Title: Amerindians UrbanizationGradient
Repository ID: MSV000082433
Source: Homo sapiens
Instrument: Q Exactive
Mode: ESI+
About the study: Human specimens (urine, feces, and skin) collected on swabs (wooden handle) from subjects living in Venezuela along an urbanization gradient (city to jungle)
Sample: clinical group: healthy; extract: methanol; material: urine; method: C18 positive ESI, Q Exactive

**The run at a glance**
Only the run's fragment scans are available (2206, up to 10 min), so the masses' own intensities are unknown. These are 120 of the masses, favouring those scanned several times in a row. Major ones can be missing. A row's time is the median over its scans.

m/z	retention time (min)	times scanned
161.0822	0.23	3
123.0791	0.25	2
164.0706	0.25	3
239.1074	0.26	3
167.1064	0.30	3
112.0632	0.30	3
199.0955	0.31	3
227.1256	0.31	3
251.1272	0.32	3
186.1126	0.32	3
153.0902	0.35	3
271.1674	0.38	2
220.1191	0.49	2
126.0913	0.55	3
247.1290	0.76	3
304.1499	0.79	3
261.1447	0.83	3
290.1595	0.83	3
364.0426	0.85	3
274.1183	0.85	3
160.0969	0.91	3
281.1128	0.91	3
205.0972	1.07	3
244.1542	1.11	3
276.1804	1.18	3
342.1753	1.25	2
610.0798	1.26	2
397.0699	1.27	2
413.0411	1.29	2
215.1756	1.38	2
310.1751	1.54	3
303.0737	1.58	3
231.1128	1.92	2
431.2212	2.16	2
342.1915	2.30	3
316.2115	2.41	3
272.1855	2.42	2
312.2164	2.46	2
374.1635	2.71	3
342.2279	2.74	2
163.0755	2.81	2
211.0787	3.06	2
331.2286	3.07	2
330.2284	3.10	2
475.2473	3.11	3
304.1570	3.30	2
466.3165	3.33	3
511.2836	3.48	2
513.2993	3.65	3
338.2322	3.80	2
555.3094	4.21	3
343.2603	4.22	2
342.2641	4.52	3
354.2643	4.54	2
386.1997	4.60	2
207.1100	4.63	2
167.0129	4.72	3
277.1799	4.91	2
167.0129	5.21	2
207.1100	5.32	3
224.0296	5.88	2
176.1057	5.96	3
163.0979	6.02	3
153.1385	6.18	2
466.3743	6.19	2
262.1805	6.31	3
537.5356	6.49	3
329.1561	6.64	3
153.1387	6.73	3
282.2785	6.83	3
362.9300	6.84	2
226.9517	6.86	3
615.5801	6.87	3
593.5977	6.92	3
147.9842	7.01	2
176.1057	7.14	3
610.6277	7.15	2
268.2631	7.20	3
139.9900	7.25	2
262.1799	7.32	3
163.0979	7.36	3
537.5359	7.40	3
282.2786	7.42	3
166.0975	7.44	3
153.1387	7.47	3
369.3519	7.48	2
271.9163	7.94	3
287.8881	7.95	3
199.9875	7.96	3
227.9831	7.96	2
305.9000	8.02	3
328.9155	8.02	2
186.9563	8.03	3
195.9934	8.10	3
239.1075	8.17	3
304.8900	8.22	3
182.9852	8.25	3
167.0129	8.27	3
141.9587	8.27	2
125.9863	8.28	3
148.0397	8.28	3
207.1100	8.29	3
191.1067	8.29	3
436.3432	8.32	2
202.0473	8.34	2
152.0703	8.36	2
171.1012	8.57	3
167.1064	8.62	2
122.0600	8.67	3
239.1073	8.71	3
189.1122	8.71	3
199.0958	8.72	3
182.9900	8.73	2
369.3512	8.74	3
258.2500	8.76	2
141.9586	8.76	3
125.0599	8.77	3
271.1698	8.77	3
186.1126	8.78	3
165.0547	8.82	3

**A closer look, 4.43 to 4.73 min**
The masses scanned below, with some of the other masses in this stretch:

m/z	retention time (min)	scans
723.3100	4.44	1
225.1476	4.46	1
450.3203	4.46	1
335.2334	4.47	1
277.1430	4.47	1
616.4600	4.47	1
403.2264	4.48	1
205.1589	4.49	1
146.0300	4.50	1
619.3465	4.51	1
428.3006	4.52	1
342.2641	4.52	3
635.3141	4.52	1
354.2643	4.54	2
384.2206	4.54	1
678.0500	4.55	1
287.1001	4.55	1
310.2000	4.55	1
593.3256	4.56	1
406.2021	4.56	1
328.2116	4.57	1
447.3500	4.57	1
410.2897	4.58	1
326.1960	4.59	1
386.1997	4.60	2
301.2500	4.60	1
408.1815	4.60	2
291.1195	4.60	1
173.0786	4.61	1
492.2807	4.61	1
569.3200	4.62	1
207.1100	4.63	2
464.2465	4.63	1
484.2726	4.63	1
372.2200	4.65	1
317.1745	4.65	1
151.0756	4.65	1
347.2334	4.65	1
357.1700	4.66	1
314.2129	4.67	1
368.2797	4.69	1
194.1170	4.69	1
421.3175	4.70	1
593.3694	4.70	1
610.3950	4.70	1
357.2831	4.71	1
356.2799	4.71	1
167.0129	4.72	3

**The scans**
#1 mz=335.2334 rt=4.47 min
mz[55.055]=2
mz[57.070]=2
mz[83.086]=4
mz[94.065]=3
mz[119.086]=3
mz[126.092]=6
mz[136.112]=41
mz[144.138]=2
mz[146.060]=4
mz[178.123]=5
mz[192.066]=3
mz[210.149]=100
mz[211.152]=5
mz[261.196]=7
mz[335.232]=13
Fragments with one fitting formula: 136.112 C9H14N+, 126.092 C7H12NO+. Formula candidates: C19H31N2O3+, score 0.42.

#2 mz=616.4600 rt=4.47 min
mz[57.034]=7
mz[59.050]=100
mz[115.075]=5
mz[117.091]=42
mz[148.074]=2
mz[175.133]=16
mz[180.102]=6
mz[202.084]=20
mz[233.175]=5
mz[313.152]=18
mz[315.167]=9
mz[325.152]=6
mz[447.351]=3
[M+NH4]+ of C30H62O11; best candidate, uncertain: PPG (10), CC(O)COC(C)COC(C)COC(C)COC(C)COC(C)COC(C)COC(C)COC(C)COC(C)CO. Likely class: Organooxygen compounds.
Fragment ions: m/z 233.175 C12H25O4+; m/z 180.102 C10H14NO2+; m/z 175.133 C9H19O3+; m/z 117.091 C6H13O2+; m/z 115.075 C6H11O2+; m/z 59.050 C3H7O+; m/z 57.034 C3H5O+
Possible structures for C30H62O11 [M+NH4]+ (probability): 65% PPG (10), CC(O)COC(C)COC(C)COC(C)COC(C)COC(C)COC(C)COC(C)COC(C)COC(C)CO; 9% CC(O)COC(C)COC(C)COC(C)COC(C)COCC(C)OCC(C)OCC(C)OCC(C)OCC(C)O; 26% other

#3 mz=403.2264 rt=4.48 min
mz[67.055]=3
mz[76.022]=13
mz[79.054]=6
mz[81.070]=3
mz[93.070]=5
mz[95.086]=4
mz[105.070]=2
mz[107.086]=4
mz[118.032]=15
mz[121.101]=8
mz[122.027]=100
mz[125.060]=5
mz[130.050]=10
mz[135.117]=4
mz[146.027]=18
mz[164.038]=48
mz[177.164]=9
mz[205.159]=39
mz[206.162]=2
Ion formula probably C19H35N2O5S+. Another ion of the same compound would help confirm this.
Fragment ions: m/z 205.159 C14H21O+; m/z 177.164 C13H21+; m/z 164.038 C5H10NO3S+; m/z 146.027 C5H8NO2S+; m/z 130.050 C5H8NO3+; m/z 125.060 C7H9O2+; m/z 122.027 C3H8NO2S+; m/z 121.101 C9H13+; m/z 118.032 C4H8NOS+; m/z 95.086 C7H11+; m/z 93.070 C7H9+; m/z 79.054 C6H7+; m/z 76.022 C2H6NS+

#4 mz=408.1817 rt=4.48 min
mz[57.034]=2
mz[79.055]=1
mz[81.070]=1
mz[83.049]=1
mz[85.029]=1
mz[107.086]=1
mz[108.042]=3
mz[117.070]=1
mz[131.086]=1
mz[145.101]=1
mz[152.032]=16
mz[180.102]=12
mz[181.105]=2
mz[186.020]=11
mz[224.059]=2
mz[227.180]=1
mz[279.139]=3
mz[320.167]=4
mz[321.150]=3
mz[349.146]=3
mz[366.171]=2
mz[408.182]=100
C19H31NNaO5S+; most likely C19H31NO5S as [M+Na]+. No structure assigned. Likely class: Carboxylic acids and derivatives. Another ion of the same compound would help confirm this.
Fragment ions: m/z 408.182 precursor; m/z 366.171 C17H29NNaO4S+; m/z 321.150 C16H26NaO3S+; m/z 279.139 C14H24NaO2S+; m/z 227.180 C17H23+; m/z 224.059 C7H14NO5S+; m/z 186.020 C5H9NNaO3S+; m/z 180.102 C10H14NO2+; m/z 152.032 C5H7NNaO3+; m/z 145.101 C11H13+; m/z 131.086 C10H11+; m/z 117.070 C9H9+; m/z 108.042 C4H7NNaO+; m/z 107.086 C8H11+; m/z 85.029 C4H5O2+; m/z 83.049 C5H7O+; m/z 81.070 C6H9+; m/z 79.055 C6H7+; m/z 57.034 C3H5O+

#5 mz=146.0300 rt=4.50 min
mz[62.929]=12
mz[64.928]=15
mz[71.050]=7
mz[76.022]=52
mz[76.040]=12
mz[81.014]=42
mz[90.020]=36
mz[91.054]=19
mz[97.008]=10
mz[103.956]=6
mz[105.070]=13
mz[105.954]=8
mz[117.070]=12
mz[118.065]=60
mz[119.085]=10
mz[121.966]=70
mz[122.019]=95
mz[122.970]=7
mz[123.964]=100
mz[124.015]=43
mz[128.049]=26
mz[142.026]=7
Fragments with one fitting formula: 76.040 C2H6NO2+.

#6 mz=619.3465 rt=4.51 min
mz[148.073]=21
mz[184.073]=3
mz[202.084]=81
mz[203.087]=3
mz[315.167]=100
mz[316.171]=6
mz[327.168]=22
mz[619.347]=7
Likely Stercobilinogen, CCC1C(=O)NC(Cc2[nH]c(Cc3[nH]c(CC4NC(=O)C(C)C4CC)c(C)c3CCC(=O)O)c(CCC(=O)O)c2C)C1C (C33H48N4O6, [M+Na]+).
Fragment ions: m/z 619.347 precursor; m/z 202.084 C10H13NNaO2+; m/z 148.073 C7H11NNaO+
Possible structures for C33H48N4O6 [M+Na]+ (probability): 77% Stercobilinogen, CCC1C(=O)NC(Cc2[nH]c(Cc3[nH]c(CC4NC(=O)C(C)C4CC)c(C)c3CCC(=O)O)c(CCC(=O)O)c2C)C1C; 23% other

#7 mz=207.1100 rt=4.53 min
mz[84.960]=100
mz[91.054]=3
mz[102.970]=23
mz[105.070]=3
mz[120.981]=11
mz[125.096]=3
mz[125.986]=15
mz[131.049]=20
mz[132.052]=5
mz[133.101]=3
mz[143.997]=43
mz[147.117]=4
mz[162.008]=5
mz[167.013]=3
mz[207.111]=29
Ion formula probably C9H16N2NaO2+. Another ion of the same compound would help confirm this. Some main peaks are unassigned, so the spectrum may be mixed.

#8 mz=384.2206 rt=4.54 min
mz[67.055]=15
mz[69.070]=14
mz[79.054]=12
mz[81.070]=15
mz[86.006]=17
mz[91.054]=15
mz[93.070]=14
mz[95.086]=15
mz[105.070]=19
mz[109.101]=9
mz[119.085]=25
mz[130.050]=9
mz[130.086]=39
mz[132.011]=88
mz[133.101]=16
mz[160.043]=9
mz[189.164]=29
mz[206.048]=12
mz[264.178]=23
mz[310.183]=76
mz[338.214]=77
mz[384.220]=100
C20H34NO4S+; most likely C20H33NO4S as [M+H]+. No structure assigned.
Fragment ions: m/z 384.220 precursor; m/z 338.214 C19H32NO2S+; m/z 310.183 C17H28NO2S+; m/z 264.178 C16H26NS+; m/z 206.048 C7H12NO4S+; m/z 189.164 C14H21+; m/z 160.043 C6H10NO2S+; m/z 133.101 C10H13+; m/z 132.011 C4H6NO2S+; m/z 130.086 C6H12NO2+; m/z 130.050 C5H8NO3+; m/z 119.085 C9H11+; m/z 109.101 C8H13+; m/z 105.070 C8H9+; m/z 95.086 C7H11+; m/z 93.070 C7H9+; m/z 91.054 C7H7+; m/z 86.006 C3H4NS+; m/z 81.070 C6H9+; m/z 79.054 C6H7+; m/z 69.070 C5H9+; m/z 67.055 C5H7+

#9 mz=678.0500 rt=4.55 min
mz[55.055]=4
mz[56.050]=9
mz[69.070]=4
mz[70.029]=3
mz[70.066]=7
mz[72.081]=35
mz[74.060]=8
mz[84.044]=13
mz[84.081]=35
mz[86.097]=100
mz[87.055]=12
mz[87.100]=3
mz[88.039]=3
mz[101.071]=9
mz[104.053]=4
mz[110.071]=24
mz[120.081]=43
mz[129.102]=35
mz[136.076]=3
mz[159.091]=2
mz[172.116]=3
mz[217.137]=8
Fragments with one fitting formula: 120.081 C8H10N+, 110.071 C5H8N3+, 101.071 C4H9N2O+, 87.055 C3H7N2O+, 86.097 C5H12N+, 84.081 C5H10N+, 84.044 C4H6NO+, 74.060 C3H8NO+, 72.081 C4H10N+, 70.066 C4H8N+, 56.050 C3H6N+. Commonly read as 120.081 (phenylalanine immonium), 110.071 (histidine immonium), 86.097 (leucine or isoleucine immonium), though other structures fit.

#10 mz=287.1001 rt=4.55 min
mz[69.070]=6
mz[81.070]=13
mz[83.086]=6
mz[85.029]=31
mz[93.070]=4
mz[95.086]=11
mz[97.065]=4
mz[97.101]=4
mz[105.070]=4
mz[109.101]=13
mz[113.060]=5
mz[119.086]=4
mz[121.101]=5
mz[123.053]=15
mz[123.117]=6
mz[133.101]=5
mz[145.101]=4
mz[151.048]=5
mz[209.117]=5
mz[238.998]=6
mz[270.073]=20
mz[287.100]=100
Ion formula probably C13H16N2NaO4+.
Fragment ions: m/z 287.100 precursor; m/z 270.073 C13H13NNaO4+; m/z 151.048 C5H8N2NaO2+; m/z 145.101 C11H13+; m/z 133.101 C10H13+; m/z 123.117 C9H15+; m/z 123.053 C4H8N2NaO+; m/z 121.101 C9H13+; m/z 119.086 C9H11+; m/z 113.060 C6H9O2+; m/z 109.101 C8H13+; m/z 105.070 C8H9+; m/z 97.101 C7H13+; m/z 97.065 C6H9O+; m/z 95.086 C7H11+; m/z 93.070 C7H9+; m/z 85.029 C4H5O2+; m/z 83.086 C6H11+; m/z 81.070 C6H9+; m/z 69.070 C5H9+

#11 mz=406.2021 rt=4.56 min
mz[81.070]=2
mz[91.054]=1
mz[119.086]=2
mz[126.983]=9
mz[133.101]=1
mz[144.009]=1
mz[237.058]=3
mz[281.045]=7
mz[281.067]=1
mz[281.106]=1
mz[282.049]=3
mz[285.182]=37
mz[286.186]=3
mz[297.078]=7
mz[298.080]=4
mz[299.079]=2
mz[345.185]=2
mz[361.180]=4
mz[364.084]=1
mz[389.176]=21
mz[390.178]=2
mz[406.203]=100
Appears at about the same time as scan 8, and the two masses fit one molecule, C20H33NO4S, as [M+H]+ there and [M+Na]+ here. The ion is then C20H33NNaO4S+.
Fragment ions: m/z 406.203 precursor; m/z 389.176 C20H30NaO4S+; m/z 361.180 C19H30NaO3S+; m/z 345.185 C19H30NaO2S+; m/z 285.182 C17H26NaO2+; m/z 237.058 C12H13O3S+; m/z 126.983 C3H4NaO2S+; m/z 119.086 C9H11+; m/z 81.070 C6H9+

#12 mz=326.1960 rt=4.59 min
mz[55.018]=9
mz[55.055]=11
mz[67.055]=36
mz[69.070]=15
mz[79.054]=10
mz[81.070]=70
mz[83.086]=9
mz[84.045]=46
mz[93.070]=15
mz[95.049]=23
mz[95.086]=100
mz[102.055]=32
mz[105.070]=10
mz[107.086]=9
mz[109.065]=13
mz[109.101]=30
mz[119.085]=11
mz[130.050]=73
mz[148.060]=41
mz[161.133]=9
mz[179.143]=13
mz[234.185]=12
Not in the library, but it fragments like FA 16:3 amide of glutamic acid offset by -54.0470 = -C4H6. Ion C17H28NO5+, neutral C17H27NO5. The formula is firmer than the structure.
Fragment ions: m/z 179.143 C12H19O+; m/z 161.133 C12H17+; m/z 148.060 C5H10NO4+; m/z 130.050 C5H8NO3+; m/z 119.085 C9H11+; m/z 109.101 C8H13+; m/z 109.065 C7H9O+; m/z 107.086 C8H11+; m/z 105.070 C8H9+; m/z 102.055 C4H8NO2+; m/z 95.086 C7H11+; m/z 95.049 C6H7O+; m/z 93.070 C7H9+; m/z 84.045 C4H6NO+; m/z 83.086 C6H11+; m/z 81.070 C6H9+; m/z 79.054 C6H7+; m/z 69.070 C5H9+; m/z 67.055 C5H7+; m/z 55.055 C4H7+

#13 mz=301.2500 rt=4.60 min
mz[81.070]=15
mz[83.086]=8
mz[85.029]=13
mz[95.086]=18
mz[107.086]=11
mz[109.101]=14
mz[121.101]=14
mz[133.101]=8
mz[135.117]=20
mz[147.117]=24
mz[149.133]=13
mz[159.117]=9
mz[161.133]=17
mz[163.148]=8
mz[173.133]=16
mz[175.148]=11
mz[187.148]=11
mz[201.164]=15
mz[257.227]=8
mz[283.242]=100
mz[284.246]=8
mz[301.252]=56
Fragments with one fitting formula: 163.148 C12H19+, 149.133 C11H17+, 135.117 C10H15+, 121.101 C9H13+, 109.101 C8H13+, 107.086 C8H11+, 95.086 C7H11+, 85.029 C4H5O2+, 83.086 C6H11+, 81.070 C6H9+.

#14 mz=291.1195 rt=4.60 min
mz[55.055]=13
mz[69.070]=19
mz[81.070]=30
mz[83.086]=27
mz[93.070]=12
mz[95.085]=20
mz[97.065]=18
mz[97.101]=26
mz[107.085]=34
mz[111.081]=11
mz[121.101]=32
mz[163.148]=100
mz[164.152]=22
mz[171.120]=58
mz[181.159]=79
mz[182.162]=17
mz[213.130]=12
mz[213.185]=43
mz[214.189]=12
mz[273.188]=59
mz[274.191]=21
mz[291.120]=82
C14H20NaO5+; most likely C14H20O5 as [M+Na]+. No structure assigned. A better scan would help confirm this.
Fragment ions: m/z 291.120 precursor; m/z 163.148 C12H19+; m/z 121.101 C9H13+; m/z 111.081 C7H11O+; m/z 107.085 C8H11+; m/z 97.101 C7H13+; m/z 97.065 C6H9O+; m/z 95.085 C7H11+; m/z 93.070 C7H9+; m/z 83.086 C6H11+; m/z 81.070 C6H9+; m/z 69.070 C5H9+; m/z 55.055 C4H7+

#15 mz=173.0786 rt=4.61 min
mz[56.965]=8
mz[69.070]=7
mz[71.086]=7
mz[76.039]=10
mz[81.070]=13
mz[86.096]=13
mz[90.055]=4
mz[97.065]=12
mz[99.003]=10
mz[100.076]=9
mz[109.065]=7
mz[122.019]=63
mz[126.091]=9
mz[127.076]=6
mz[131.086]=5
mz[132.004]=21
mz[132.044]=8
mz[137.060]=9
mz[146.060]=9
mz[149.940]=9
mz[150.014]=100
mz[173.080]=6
Fragments with one fitting formula: 71.086 C5H11+.

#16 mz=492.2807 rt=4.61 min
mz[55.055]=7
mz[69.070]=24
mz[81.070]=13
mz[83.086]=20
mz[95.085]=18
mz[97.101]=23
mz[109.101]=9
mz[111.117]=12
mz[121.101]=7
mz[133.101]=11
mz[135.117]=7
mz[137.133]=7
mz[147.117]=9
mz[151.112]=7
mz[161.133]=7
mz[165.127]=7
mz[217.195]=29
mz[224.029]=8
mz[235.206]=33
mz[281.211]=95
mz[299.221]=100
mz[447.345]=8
C23H42NO10+; most likely C23H38O10 as [M+NH4]+. No structure assigned.
Fragment ions: m/z 299.221 C17H31O4+; m/z 281.211 C17H29O3+; m/z 235.206 C16H27O+; m/z 217.195 C16H25+; m/z 165.127 C11H17O+; m/z 161.133 C12H17+; m/z 151.112 C10H15O+; m/z 147.117 C11H15+; m/z 137.133 C10H17+; m/z 135.117 C10H15+; m/z 133.101 C10H13+; m/z 121.101 C9H13+; m/z 111.117 C8H15+; m/z 109.101 C8H13+; m/z 97.101 C7H13+; m/z 95.085 C7H11+; m/z 83.086 C6H11+; m/z 81.070 C6H9+; m/z 69.070 C5H9+; m/z 55.055 C4H7+

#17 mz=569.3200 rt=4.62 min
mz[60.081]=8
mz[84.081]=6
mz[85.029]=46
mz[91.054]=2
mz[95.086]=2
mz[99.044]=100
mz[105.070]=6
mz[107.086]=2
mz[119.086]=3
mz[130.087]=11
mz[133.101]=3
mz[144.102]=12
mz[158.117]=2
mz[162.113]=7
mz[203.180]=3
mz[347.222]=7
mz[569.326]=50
Fragments with one fitting formula: 162.113 C7H16NO3+, 130.087 C6H12NO2+, 105.070 C8H9+, 85.029 C4H5O2+, 84.081 C5H10N+, 60.081 C3H10N+. Commonly read as 85.029 (the acylcarnitine marker), though other structures fit.

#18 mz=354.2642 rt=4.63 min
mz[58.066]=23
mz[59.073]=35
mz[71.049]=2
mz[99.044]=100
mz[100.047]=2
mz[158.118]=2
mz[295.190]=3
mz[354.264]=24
Ion formula probably C20H36NO4+.
Fragment ions: m/z 354.264 precursor; m/z 99.044 C5H7O2+; m/z 58.066 C3H8N+

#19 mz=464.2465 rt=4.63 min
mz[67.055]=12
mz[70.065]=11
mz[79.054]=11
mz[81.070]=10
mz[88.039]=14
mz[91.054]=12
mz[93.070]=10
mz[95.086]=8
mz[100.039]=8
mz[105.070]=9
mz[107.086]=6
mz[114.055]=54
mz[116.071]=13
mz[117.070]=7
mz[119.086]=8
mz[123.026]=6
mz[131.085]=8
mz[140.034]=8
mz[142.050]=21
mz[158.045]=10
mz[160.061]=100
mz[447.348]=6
Formula candidates: C25H38NO5S+, score 0.81. Top candidate: [M+H]+ of C25H37NO5S. If C25H38NO5S+: assigned ions: 160.061 C6H10NO4+, 158.045 C6H8NO4+, 142.050 C6H8NO3+, 140.034 C6H6NO3+, 131.085 C10H11+, 123.026 C7H7S+, 119.086 C9H11+, 117.070 C9H9+, 116.071 C5H10NO2+, 114.055 C5H8NO2+, 107.086 C8H11+, 105.070 C8H9+, 100.039 C4H6NO2+, 95.086 C7H11+, 93.070 C7H9+, 91.054 C7H7+, 88.039 C3H6NO2+, 81.070 C6H9+, 79.054 C6H7+, 70.065 C4H8N+, 67.055 C5H7+.

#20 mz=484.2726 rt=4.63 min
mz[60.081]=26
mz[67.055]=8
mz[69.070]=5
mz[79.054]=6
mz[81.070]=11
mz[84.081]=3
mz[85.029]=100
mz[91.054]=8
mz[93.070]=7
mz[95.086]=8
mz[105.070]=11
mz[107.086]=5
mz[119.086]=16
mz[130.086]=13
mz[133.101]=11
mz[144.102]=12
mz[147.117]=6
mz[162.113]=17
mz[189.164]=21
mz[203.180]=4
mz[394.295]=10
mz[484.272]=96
Formula candidates: C25H42NO6S+, score 0.81; C21H42NO11+, score 0.11. If C25H42NO6S+: fragments: 394.295 C23H40NO4+, 189.164 C14H21+, 162.113 C7H16NO3+, 147.117 C11H15+, 144.102 C7H14NO2+, 133.101 C10H13+, 130.086 C6H12NO2+, 119.086 C9H11+, 107.086 C8H11+, 105.070 C8H9+, 95.086 C7H11+, 93.070 C7H9+, 91.054 C7H7+, 85.029 C4H5O2+, 81.070 C6H9+, 79.054 C6H7+, 69.070 C5H9+, 67.055 C5H7+, 60.081 C3H10N+.

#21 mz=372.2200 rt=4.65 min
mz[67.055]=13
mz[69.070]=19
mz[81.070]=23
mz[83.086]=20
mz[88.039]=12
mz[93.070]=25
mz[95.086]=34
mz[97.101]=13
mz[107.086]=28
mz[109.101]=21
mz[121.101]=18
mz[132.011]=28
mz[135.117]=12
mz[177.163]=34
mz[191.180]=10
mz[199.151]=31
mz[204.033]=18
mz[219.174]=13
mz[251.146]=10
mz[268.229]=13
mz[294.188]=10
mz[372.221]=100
Ion formula probably C19H34NO4S+.
Fragment ions: m/z 372.221 precursor; m/z 294.188 C17H28NOS+; m/z 268.229 C16H30NO2+; m/z 251.146 C15H23OS+; m/z 219.174 C15H23O+; m/z 204.033 C7H10NO4S+; m/z 199.151 C12H23S+; m/z 191.180 C14H23+; m/z 177.163 C13H21+; m/z 135.117 C10H15+; m/z 132.011 C4H6NO2S+; m/z 121.101 C9H13+; m/z 109.101 C8H13+; m/z 107.086 C8H11+; m/z 97.101 C7H13+; m/z 95.086 C7H11+; m/z 93.070 C7H9+; m/z 88.039 C3H6NO2+; m/z 83.086 C6H11+; m/z 81.070 C6H9+; m/z 69.070 C5H9+; m/z 67.055 C5H7+

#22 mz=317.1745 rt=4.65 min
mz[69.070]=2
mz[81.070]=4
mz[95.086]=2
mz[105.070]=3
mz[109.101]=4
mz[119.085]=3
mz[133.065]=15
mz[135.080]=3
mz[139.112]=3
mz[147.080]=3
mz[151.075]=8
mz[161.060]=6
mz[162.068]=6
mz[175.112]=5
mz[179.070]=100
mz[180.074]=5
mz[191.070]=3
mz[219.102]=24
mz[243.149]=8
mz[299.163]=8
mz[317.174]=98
Composition C19H25O4+; not identified further.
Fragment ions: m/z 317.174 precursor; m/z 299.163 C19H23O3+; m/z 219.102 C13H15O3+; m/z 179.070 C10H11O3+; m/z 175.112 C12H15O+; m/z 161.060 C10H9O2+; m/z 151.075 C9H11O2+; m/z 133.065 C9H9O+; m/z 81.070 C6H9+

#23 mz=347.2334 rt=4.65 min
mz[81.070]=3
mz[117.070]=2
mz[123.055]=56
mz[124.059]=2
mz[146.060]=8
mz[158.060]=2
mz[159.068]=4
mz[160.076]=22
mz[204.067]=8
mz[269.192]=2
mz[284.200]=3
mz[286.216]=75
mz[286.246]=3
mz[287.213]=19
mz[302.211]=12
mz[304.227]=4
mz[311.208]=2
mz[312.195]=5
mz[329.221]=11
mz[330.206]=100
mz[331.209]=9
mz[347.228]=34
Composition C20H31N2O3+; not identified further.
Fragment ions: m/z 330.206 C20H28NO3+; m/z 329.221 C20H29N2O2+; m/z 312.195 C20H26NO2+; m/z 302.211 C19H28NO2+; m/z 287.213 C18H27N2O+; m/z 286.216 C19H28NO+; m/z 204.067 C11H10NO3+; m/z 160.076 C10H10NO+; m/z 146.060 C9H8NO+; m/z 123.055 C6H7N2O+

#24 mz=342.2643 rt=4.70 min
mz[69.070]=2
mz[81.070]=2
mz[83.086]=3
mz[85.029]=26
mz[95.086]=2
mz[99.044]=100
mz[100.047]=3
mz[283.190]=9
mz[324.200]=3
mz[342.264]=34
Composition C19H36NO4+; not identified further. Likely class: Fatty Acyls.
Fragment ions: m/z 342.264 precursor; m/z 283.190 C16H27O4+; m/z 99.044 C5H7O2+; m/z 85.029 C4H5O2+

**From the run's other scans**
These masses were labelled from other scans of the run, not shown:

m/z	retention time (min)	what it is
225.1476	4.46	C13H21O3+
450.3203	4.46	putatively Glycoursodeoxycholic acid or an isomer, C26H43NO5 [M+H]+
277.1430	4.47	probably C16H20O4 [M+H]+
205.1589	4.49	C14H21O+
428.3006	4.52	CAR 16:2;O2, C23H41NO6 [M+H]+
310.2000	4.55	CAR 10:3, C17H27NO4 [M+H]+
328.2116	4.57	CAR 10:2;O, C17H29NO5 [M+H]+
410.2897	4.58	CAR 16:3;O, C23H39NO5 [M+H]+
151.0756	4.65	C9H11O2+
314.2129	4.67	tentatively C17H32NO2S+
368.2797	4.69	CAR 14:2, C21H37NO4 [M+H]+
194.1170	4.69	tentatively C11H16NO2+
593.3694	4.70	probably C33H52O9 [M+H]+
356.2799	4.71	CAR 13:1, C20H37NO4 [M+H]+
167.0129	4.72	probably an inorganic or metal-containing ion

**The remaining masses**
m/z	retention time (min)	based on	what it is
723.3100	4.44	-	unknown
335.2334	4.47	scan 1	unknown
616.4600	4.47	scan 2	tentatively PPG (10), C30H62O11 [M+NH4]+, usually a lab contaminant
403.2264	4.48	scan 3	tentatively C19H35N2O5S+
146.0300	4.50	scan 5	unknown
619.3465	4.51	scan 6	likely Stercobilinogen, C33H48N4O6 [M+Na]+
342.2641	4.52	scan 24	C19H36NO4+
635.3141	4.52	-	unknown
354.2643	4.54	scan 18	tentatively C20H36NO4+
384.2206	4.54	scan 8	probably C20H33NO4S [M+H]+
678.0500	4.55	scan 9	unknown
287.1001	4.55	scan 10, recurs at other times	tentatively C13H16N2NaO4+ (perhaps background, or a peak's tail)
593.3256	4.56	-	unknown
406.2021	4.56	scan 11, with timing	probably [M+Na]+ of the molecule that gives 384.2206 (C20H33NO4S)
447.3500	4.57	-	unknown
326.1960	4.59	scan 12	C17H28NO5+
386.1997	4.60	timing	probably [M+H]+ of the molecule that gives 408.1815 (C19H31NO5S)
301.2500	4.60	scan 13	unknown
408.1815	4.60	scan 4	probably C19H31NO5S [M+Na]+
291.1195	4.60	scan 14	probably C14H20O5 [M+Na]+
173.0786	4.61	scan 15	unknown
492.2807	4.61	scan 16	probably C23H38O10 [M+NH4]+
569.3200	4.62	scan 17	unknown
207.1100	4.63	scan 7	tentatively C9H16N2NaO2+ (the spectrum may be mixed)
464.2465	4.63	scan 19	unknown
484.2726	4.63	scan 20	unknown
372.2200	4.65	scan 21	tentatively C19H34NO4S+
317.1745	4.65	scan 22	C19H25O4+
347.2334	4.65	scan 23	C20H31N2O3+
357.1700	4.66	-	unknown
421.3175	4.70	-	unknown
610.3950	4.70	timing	probably [M+NH4]+ of the molecule that gives 593.3694 (C33H52O9)
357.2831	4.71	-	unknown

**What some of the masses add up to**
- At 4.54 min, 2 masses probably come from one molecule, C20H33NO4S: 384.2206 [M+H]+ and 406.2021 [M+Na]+.
- At 4.60 min, 2 masses probably come from one molecule, C19H31NO5S: 408.1815 [M+Na]+ and 386.1997 [M+H]+.
- At 4.70 min, 2 masses probably come from one molecule, C33H52O9: 593.3694 [M+H]+ and 610.3950 [M+NH4]+.